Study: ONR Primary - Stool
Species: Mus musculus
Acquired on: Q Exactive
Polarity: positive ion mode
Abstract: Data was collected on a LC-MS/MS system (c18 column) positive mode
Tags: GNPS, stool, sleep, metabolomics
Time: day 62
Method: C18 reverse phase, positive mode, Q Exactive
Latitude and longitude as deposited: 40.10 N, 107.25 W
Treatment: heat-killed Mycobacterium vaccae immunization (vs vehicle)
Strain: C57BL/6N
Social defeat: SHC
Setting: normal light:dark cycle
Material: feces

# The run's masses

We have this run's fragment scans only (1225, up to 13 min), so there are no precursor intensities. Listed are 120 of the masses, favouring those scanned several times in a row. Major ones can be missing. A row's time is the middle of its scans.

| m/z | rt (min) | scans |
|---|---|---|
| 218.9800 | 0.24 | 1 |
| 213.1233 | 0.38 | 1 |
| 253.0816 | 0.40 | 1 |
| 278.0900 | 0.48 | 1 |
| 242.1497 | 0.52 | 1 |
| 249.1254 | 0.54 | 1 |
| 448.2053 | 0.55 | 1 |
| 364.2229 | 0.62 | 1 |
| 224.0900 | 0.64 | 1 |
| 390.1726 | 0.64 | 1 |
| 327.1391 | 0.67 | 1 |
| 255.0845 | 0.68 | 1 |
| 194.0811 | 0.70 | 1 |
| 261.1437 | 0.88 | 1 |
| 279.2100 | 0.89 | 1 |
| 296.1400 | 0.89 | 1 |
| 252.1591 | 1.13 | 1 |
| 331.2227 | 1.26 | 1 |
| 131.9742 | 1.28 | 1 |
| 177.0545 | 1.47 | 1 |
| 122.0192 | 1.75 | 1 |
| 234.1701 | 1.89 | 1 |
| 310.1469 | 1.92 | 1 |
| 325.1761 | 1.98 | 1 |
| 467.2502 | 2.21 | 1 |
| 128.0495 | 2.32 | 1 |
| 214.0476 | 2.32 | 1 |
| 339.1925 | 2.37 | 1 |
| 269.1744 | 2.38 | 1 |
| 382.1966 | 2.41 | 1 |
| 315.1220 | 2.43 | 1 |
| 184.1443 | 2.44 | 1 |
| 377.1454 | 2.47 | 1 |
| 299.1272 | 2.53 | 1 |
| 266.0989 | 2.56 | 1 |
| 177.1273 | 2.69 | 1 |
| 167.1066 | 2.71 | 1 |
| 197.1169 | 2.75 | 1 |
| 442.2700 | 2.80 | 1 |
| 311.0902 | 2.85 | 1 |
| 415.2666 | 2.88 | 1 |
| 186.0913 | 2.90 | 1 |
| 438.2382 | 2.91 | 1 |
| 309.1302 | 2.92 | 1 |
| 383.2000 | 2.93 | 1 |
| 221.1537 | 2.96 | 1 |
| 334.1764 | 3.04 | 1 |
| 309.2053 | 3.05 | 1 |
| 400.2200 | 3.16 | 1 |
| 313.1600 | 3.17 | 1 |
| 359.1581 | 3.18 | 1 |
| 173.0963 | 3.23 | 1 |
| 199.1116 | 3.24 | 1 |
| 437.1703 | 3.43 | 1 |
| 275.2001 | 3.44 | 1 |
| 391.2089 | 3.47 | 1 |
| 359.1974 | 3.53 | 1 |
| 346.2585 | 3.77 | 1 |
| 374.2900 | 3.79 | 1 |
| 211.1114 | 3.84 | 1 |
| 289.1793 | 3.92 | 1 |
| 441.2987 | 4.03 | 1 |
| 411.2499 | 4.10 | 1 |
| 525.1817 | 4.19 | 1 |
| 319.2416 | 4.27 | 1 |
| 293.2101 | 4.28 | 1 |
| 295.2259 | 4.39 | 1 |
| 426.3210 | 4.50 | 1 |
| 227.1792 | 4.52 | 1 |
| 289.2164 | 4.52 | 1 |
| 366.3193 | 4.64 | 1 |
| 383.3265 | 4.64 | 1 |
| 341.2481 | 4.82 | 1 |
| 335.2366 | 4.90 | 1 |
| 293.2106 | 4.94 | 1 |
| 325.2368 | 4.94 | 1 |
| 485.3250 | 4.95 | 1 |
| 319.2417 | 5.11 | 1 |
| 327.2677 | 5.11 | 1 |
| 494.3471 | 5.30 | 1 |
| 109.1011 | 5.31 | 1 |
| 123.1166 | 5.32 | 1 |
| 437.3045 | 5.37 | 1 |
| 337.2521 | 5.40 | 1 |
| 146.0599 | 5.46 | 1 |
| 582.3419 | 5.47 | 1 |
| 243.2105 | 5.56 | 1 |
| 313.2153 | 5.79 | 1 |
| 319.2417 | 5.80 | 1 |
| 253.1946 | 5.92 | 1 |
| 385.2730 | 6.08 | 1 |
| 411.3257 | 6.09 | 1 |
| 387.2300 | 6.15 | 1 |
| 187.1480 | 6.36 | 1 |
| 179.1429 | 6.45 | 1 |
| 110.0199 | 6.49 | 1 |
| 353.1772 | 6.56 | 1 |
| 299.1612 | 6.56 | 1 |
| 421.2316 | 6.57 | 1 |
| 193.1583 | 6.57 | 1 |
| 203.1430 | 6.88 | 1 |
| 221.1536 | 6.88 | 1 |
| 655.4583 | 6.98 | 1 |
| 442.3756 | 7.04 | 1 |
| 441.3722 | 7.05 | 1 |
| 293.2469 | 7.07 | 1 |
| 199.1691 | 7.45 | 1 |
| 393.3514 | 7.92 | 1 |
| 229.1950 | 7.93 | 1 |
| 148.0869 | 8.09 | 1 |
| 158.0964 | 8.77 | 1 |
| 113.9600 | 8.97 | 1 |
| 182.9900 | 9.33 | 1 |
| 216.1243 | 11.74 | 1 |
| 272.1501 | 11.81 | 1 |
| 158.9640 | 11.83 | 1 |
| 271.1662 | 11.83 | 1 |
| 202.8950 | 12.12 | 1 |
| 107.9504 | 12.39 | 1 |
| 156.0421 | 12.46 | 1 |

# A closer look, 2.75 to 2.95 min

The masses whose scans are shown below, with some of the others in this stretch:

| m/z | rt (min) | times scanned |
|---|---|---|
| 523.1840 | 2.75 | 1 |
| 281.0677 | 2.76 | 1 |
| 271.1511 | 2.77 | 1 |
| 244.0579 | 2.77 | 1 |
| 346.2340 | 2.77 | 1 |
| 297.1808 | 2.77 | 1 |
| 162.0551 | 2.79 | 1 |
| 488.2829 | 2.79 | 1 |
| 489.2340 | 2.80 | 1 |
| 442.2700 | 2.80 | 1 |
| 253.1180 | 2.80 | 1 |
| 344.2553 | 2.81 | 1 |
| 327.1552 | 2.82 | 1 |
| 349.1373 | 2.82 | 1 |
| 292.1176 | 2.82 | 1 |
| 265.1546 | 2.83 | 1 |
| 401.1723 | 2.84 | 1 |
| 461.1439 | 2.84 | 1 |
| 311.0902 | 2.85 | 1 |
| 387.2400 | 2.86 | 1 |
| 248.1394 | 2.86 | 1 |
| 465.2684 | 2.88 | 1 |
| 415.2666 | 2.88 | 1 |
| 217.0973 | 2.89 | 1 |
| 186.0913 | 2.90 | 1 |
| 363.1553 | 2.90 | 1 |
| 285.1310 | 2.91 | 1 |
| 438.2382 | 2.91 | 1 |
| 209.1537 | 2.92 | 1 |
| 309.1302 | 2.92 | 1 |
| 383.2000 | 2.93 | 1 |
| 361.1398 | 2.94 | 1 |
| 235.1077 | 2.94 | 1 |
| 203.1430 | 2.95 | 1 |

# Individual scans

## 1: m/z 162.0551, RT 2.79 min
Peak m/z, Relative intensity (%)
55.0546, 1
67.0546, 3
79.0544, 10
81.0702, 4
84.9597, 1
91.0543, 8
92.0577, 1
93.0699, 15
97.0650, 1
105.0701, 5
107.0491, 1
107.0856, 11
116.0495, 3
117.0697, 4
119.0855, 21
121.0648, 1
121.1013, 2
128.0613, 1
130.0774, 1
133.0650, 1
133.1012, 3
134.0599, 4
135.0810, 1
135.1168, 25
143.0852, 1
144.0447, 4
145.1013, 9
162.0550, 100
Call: Tentative composition C9H8NO2+.

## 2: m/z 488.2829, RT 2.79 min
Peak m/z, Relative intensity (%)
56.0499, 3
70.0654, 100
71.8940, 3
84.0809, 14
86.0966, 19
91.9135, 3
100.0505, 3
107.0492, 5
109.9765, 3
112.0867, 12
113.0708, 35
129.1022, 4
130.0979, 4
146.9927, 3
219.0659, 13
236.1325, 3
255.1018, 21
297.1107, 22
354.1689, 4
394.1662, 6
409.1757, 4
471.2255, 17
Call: By mass alone: 113.0708 C5H9N2O+, 112.0867 C5H10N3+, 107.0492 C7H7O+, 86.0966 C5H12N+, 84.0809 C5H10N+, 70.0654 C4H8N+.

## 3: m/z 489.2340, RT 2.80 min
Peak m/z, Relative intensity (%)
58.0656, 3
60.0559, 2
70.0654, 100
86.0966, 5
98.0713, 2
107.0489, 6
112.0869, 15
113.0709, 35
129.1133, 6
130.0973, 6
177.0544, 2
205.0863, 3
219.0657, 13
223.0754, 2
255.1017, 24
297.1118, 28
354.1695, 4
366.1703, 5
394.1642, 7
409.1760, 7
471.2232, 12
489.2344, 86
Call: Likely formula C24H32N4O7 ([M+H]+, ion C24H33N4O7+). This scan alone may not settle the call. (p = 0.71).
Assigned peaks:
- 489.2344 = C24H33N4O7+ precursor
- 471.2232 = C24H31N4O6+ (H2O lost)
- 409.1760 = C23H25N2O5+
- 394.1642 = C23H24NO5+
- 366.1703 = C22H24NO4+
- 354.1695 = C21H24NO4+
- 297.1118 = C18H17O4+
- 255.1017 = C16H15O3+
- 130.0973 = C5H12N3O+
- 129.1133 = C5H13N4+
- 113.0709 = C5H9N2O+
- 112.0869 = C5H10N3+
- 107.0489 = C7H7O+
- 86.0966 = C5H12N+
- 70.0654 = C4H8N+

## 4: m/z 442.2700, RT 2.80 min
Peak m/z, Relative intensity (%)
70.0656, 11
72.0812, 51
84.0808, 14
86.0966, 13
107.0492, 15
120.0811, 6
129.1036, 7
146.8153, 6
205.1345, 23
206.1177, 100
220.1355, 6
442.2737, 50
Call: Ranked ion formulas (unconfirmed): C25H36N3O4+ 0.66; C23H41NO5P+ 0.32. The first would be C25H35N3O4 as [M+H]+. If C25H36N3O4+: assigned ions: 206.1177 C12H16NO2+, 205.1345 C12H17N2O+, 120.0811 C8H10N+, 107.0492 C7H7O+, 86.0966 C5H12N+, 84.0808 C5H10N+, 72.0812 C4H10N+, 70.0656 C4H8N+.

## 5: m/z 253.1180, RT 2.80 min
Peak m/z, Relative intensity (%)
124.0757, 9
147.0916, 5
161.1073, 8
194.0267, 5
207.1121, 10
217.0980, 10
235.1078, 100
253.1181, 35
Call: Likely formula C12H16N2O4 ([M+H]+, ion C12H17N2O4+). (p = 0.97).
Assigned peaks:
- 253.1181 = C12H17N2O4+ precursor
- 235.1078 = C12H15N2O3+ (H2O lost)
- 217.0980 = C12H13N2O2+ (2 H2O lost)
- 207.1121 = C11H15N2O2+ (CH2O2 lost)
- 161.1073 = C10H13N2+ (C2H4O4 lost)
- 147.0916 = C9H11N2+
- 124.0757 = C7H10NO+
Candidates for C12H16N2O4 [M+H]+, with the chance of each:
- 3-ethyl-2,5-pyrazinedipropanoic acid, CCc1nc(CCC(=O)O)cnc1CCC(=O)O, p=0.32
- Cc1nc(CCC(=O)O)c(C)nc1CCC(=O)O, p=0.13
- OCC1Cc2nc3c(nc2CO1)C(CO)OCC3, p=0.05
- not listed, p=0.50

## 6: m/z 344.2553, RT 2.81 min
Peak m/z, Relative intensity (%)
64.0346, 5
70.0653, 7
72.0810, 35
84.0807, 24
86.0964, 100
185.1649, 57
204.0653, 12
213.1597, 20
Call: Likely formula C17H33N3O4 ([M+H]+, ion C17H34N3O4+). (p = 0.97).
Assigned peaks:
- 213.1597 = C11H21N2O2+
- 185.1649 = C10H21N2O+
- 86.0964 = C5H12N+
- 84.0807 = C5H10N+
- 72.0810 = C4H10N+
- 70.0653 = C4H8N+
Candidates for C17H33N3O4 [M+H]+, with the chance of each:
- Val-Ile-Ile, CCC(C)C(NC(=O)C(NC(=O)C(N)C(C)C)C(C)CC)C(=O)O, p=0.06
- Val-Ile-Leu, CCC(C)C(NC(=O)C(N)C(C)C)C(=O)NC(CC(C)C)C(=O)O, p=0.04
- Val-Leu-Ile, CCC(C)C(NC(=O)C(CC(C)C)NC(=O)C(N)C(C)C)C(=O)O, p=0.03
- not listed, p=0.87

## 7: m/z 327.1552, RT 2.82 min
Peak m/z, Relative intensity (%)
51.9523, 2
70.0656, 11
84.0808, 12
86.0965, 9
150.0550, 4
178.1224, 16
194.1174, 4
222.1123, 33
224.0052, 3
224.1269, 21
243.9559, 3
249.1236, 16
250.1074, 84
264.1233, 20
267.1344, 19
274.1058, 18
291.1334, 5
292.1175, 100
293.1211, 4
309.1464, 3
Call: Tentative composition C15H23N2O6+. (p = 0.52).
Assigned peaks:
- 292.1175 = C15H18NO5+ (H2O + NH3 lost)
- 291.1334 = C15H19N2O4+ (2 H2O lost)
- 267.1344 = C13H19N2O4+ (C2H4O2 lost)
- 264.1233 = C14H18NO4+ (CH5NO2 lost)
- 250.1074 = C13H16NO4+ (C2H7NO2 lost)
- 249.1236 = C13H17N2O3+ (C2H6O3 lost)
- 222.1123 = C12H16NO3+
- 194.1174 = C11H16NO2+
- 178.1224 = C11H16NO+
- 150.0550 = C8H8NO2+
- 86.0965 = C5H12N+
- 84.0808 = C5H10N+
- 70.0656 = C4H8N+

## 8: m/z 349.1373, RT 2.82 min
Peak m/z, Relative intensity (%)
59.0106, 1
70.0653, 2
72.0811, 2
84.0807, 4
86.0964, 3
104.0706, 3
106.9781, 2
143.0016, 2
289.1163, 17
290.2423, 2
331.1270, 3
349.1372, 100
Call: Tentative composition C15H22N2NaO6+. (p = 0.53).
Assigned peaks:
- 349.1372 = C15H22N2NaO6+ precursor
- 331.1270 = C15H20N2NaO5+ (H2O lost)
- 289.1163 = C13H18N2NaO4+ (C2H4O2 lost)
- 104.0706 = C4H10NO2+
- 86.0964 = C5H12N+
- 84.0807 = C5H10N+
- 72.0811 = C4H10N+
- 70.0653 = C4H8N+

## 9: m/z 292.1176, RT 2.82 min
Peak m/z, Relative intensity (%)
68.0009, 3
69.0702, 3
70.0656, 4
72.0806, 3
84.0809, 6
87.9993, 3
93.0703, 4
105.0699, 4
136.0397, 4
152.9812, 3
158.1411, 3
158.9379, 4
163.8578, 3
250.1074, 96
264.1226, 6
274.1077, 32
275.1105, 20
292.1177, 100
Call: Ion formula C15H18NO5+; adduct and structure open. (p = 0.98).
Assigned peaks:
- 292.1177 = C15H18NO5+ precursor
- 274.1077 = C15H16NO4+ (H2O lost)
- 264.1226 = C14H18NO4+ (CO lost)
- 250.1074 = C13H16NO4+ (C2H2O lost)
- 136.0397 = C7H6NO2+
- 105.0699 = C8H9+
- 93.0703 = C7H9+
- 84.0809 = C5H10N+
- 70.0656 = C4H8N+

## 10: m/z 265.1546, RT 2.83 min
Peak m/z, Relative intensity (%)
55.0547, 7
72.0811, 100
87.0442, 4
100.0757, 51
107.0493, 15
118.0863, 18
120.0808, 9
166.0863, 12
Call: Likely formula C14H20N2O3 ([M+H]+, ion C14H21N2O3+). (p = 0.99).
Assigned peaks:
- 166.0863 = C9H12NO2+ (C5H9NO lost)
- 120.0808 = C8H10N+
- 118.0863 = C5H12NO2+
- 107.0493 = C7H7O+
- 100.0757 = C5H10NO+
- 72.0811 = C4H10N+
- 55.0547 = C4H7+
Candidates for C14H20N2O3 [M+H]+, with the chance of each:
- Valylphenylalanine, CC(C)C(N)C(=O)NC(Cc1ccccc1)C(=O)O, p=0.39
- not listed, p=0.61

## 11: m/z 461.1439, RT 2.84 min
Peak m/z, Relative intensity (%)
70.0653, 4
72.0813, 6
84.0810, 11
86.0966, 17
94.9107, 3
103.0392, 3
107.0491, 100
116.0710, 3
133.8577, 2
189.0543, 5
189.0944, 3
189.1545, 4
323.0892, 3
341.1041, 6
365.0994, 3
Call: By mass alone: 107.0491 C7H7O+, 86.0966 C5H12N+, 84.0810 C5H10N+, 72.0813 C4H10N+.

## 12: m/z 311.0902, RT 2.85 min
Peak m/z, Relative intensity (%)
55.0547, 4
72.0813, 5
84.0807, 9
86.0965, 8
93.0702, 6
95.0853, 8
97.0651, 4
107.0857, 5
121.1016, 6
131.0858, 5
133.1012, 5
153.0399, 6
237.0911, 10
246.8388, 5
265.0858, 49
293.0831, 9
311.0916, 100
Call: Precursor loses CH2O2 to 265.0858, C2H2O3 to 237.0911. Ranked ion formulas (unconfirmed): C10H19N2O7S+ 0.78; C13H16ClN4O3+ 0.12. The first would be C10H18N2O7S as [M+H]+. If C10H19N2O7S+: peaks explained: 265.0858 C9H17N2O5S+, 237.0911 C8H17N2O4S+, 153.0399 C4H9O6+, 133.1012 C10H13+, 131.0858 C10H11+, 121.1016 C9H13+, 107.0857 C8H11+, 97.0651 C6H9O+, 95.0853 C7H11+, 93.0702 C7H9+, 86.0965 C5H12N+, 84.0807 C5H10N+, 72.0813 C4H10N+, 55.0547 C4H7+.

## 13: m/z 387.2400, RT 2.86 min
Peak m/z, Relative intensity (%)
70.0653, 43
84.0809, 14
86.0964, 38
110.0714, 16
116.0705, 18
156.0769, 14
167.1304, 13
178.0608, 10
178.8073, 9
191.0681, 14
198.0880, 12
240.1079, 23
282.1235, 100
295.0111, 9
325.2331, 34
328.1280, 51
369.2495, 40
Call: By mass alone: 156.0769 C6H10N3O2+, 116.0705 C5H10NO2+, 110.0714 C5H8N3+, 86.0964 C5H12N+, 84.0809 C5H10N+, 70.0653 C4H8N+.

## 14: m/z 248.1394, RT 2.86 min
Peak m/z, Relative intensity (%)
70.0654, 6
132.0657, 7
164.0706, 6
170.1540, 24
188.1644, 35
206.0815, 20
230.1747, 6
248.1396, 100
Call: By mass alone: 170.1540 C10H20NO+, 70.0654 C4H8N+.

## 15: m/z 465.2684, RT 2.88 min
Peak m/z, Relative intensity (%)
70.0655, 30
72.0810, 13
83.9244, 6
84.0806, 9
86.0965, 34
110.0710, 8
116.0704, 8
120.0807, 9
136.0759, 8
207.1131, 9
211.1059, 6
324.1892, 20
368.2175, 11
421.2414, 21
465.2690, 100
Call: Likely formula C21H38N4O6 ([M+Na]+, ion C21H38N4NaO6+). (p = 0.98).
Assigned peaks:
- 465.2690 = C21H38N4NaO6+ precursor
- 421.2414 = C19H34N4NaO5+ (C2H4O lost)
- 368.2175 = C18H30N3O5+ (C3H8NNaO lost)
- 324.1892 = C14H27N3NaO4+
- 211.1059 = C8H16N2NaO3+
- 207.1131 = C11H15N2O2+
- 136.0759 = C8H10NO+
- 120.0807 = C8H10N+
- 116.0704 = C5H10NO2+
- 110.0710 = C5H8N3+
- 86.0965 = C5H12N+
- 84.0806 = C5H10N+
- 72.0810 = C4H10N+
- 70.0655 = C4H8N+

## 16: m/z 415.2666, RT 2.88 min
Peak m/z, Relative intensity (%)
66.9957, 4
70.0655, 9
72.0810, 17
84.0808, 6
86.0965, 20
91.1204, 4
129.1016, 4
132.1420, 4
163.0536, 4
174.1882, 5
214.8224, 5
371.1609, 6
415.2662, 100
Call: By mass alone: 86.0965 C5H12N+, 84.0808 C5H10N+, 72.0810 C4H10N+, 70.0655 C4H8N+.

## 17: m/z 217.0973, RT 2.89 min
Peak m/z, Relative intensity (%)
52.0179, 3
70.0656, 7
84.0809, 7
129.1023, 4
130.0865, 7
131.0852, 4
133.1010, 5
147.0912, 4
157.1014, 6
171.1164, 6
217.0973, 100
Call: Tentative composition C12H13N2O2+. This scan alone may not settle the call.

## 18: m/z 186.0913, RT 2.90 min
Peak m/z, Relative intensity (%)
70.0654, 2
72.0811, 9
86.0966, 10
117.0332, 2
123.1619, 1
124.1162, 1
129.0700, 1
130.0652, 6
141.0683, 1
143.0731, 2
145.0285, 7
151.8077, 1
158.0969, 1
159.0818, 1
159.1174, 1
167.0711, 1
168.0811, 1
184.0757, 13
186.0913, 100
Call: Ion C12H12NO+; neutral C12H11NO, RDBE 8; structure open.
Assigned peaks:
- 186.0913 = C12H12NO+ precursor
- 168.0811 = C12H10N+ (H2O lost)
- 158.0969 = C11H12N+ (CO lost)
- 143.0731 = C10H9N+•
- 130.0652 = C9H8N+ (C3H4O lost)
- 129.0700 = C10H9+ (C2H3NO lost)
- 117.0332 = C8H5O+ (C4H7N lost)
- 70.0654 = C4H8N+

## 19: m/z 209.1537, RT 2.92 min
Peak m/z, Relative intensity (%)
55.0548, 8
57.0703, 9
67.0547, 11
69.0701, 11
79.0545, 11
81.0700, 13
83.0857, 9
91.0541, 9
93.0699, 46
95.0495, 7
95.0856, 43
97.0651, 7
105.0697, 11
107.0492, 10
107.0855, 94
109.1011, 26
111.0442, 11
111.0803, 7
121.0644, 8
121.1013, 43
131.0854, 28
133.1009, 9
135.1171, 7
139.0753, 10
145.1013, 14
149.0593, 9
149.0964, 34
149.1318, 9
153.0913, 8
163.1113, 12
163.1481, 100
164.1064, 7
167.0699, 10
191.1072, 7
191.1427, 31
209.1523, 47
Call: Ion formula C13H21O2+; adduct and structure open. (p = 1.00).
Assigned peaks:
- 209.1523 = C13H21O2+ precursor
- 191.1427 = C13H19O+ (H2O lost)
- 163.1481 = C12H19+ (CH2O2 lost)
- 163.1113 = C11H15O+ (C2H6O lost)
- 153.0913 = C9H13O2+ (C4H8 lost)
- 149.1318 = C11H17+ (C2H4O2 lost)
- 149.0964 = C10H13O+ (C3H8O lost)
- 145.1013 = C11H13+
- 139.0753 = C8H11O2+ (C5H10 lost)
- 135.1171 = C10H15+ (C3H6O2 lost)
- 133.1009 = C10H13+ (C3H8O2 lost)
- 131.0854 = C10H11+
- 121.1013 = C9H13+ (C4H8O2 lost)
- 121.0644 = C8H9O+ (C5H12O lost)
- 111.0803 = C7H11O+ (C6H10O lost)
- 111.0442 = C6H7O2+ (C7H14 lost)
- 109.1011 = C8H13+
- 107.0855 = C8H11+
- 107.0492 = C7H7O+
- 105.0697 = C8H9+
- 97.0651 = C6H9O+
- 95.0856 = C7H11+
- 95.0495 = C6H7O+
- 93.0699 = C7H9+
- 91.0541 = C7H7+
- 83.0857 = C6H11+
- 81.0700 = C6H9+
- 79.0545 = C6H7+
- 69.0701 = C5H9+
- 67.0547 = C5H7+
- 57.0703 = C4H9+
- 55.0548 = C4H7+

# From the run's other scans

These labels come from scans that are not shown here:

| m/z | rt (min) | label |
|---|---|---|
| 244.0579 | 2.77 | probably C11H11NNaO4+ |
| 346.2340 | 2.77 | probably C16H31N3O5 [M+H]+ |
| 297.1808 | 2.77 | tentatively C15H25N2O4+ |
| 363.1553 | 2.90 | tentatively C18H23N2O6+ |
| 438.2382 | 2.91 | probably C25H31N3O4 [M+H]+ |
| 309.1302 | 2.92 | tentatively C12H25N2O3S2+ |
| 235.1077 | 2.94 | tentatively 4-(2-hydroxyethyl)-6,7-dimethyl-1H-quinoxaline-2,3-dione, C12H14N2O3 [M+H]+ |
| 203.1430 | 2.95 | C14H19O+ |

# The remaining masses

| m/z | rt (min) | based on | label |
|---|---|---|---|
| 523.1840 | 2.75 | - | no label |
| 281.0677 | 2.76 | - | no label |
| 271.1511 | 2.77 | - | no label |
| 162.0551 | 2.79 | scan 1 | tentatively C9H8NO2+ |
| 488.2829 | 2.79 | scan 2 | no label |
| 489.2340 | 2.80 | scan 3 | probably C24H32N4O7 [M+H]+ |
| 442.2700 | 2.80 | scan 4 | no label |
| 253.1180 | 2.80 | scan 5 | probably C12H16N2O4 [M+H]+ |
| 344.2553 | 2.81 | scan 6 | probably C17H33N3O4 [M+H]+ |
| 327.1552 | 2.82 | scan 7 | tentatively C15H23N2O6+ |
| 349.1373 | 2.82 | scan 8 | tentatively C15H22N2NaO6+ |
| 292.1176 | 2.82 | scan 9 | C15H18NO5+ |
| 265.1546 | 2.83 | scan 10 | probably C14H20N2O3 [M+H]+ |
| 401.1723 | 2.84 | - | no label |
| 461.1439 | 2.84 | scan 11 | no label |
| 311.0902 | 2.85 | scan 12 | no label |
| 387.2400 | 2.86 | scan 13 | no label |
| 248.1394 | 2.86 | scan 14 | no label |
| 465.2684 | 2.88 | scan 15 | probably C21H38N4O6 [M+Na]+ |
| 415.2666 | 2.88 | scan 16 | no label |
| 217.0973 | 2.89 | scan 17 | tentatively C12H13N2O2+ |
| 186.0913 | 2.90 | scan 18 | C12H12NO+ |
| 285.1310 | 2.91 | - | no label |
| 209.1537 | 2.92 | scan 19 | C13H21O2+ |
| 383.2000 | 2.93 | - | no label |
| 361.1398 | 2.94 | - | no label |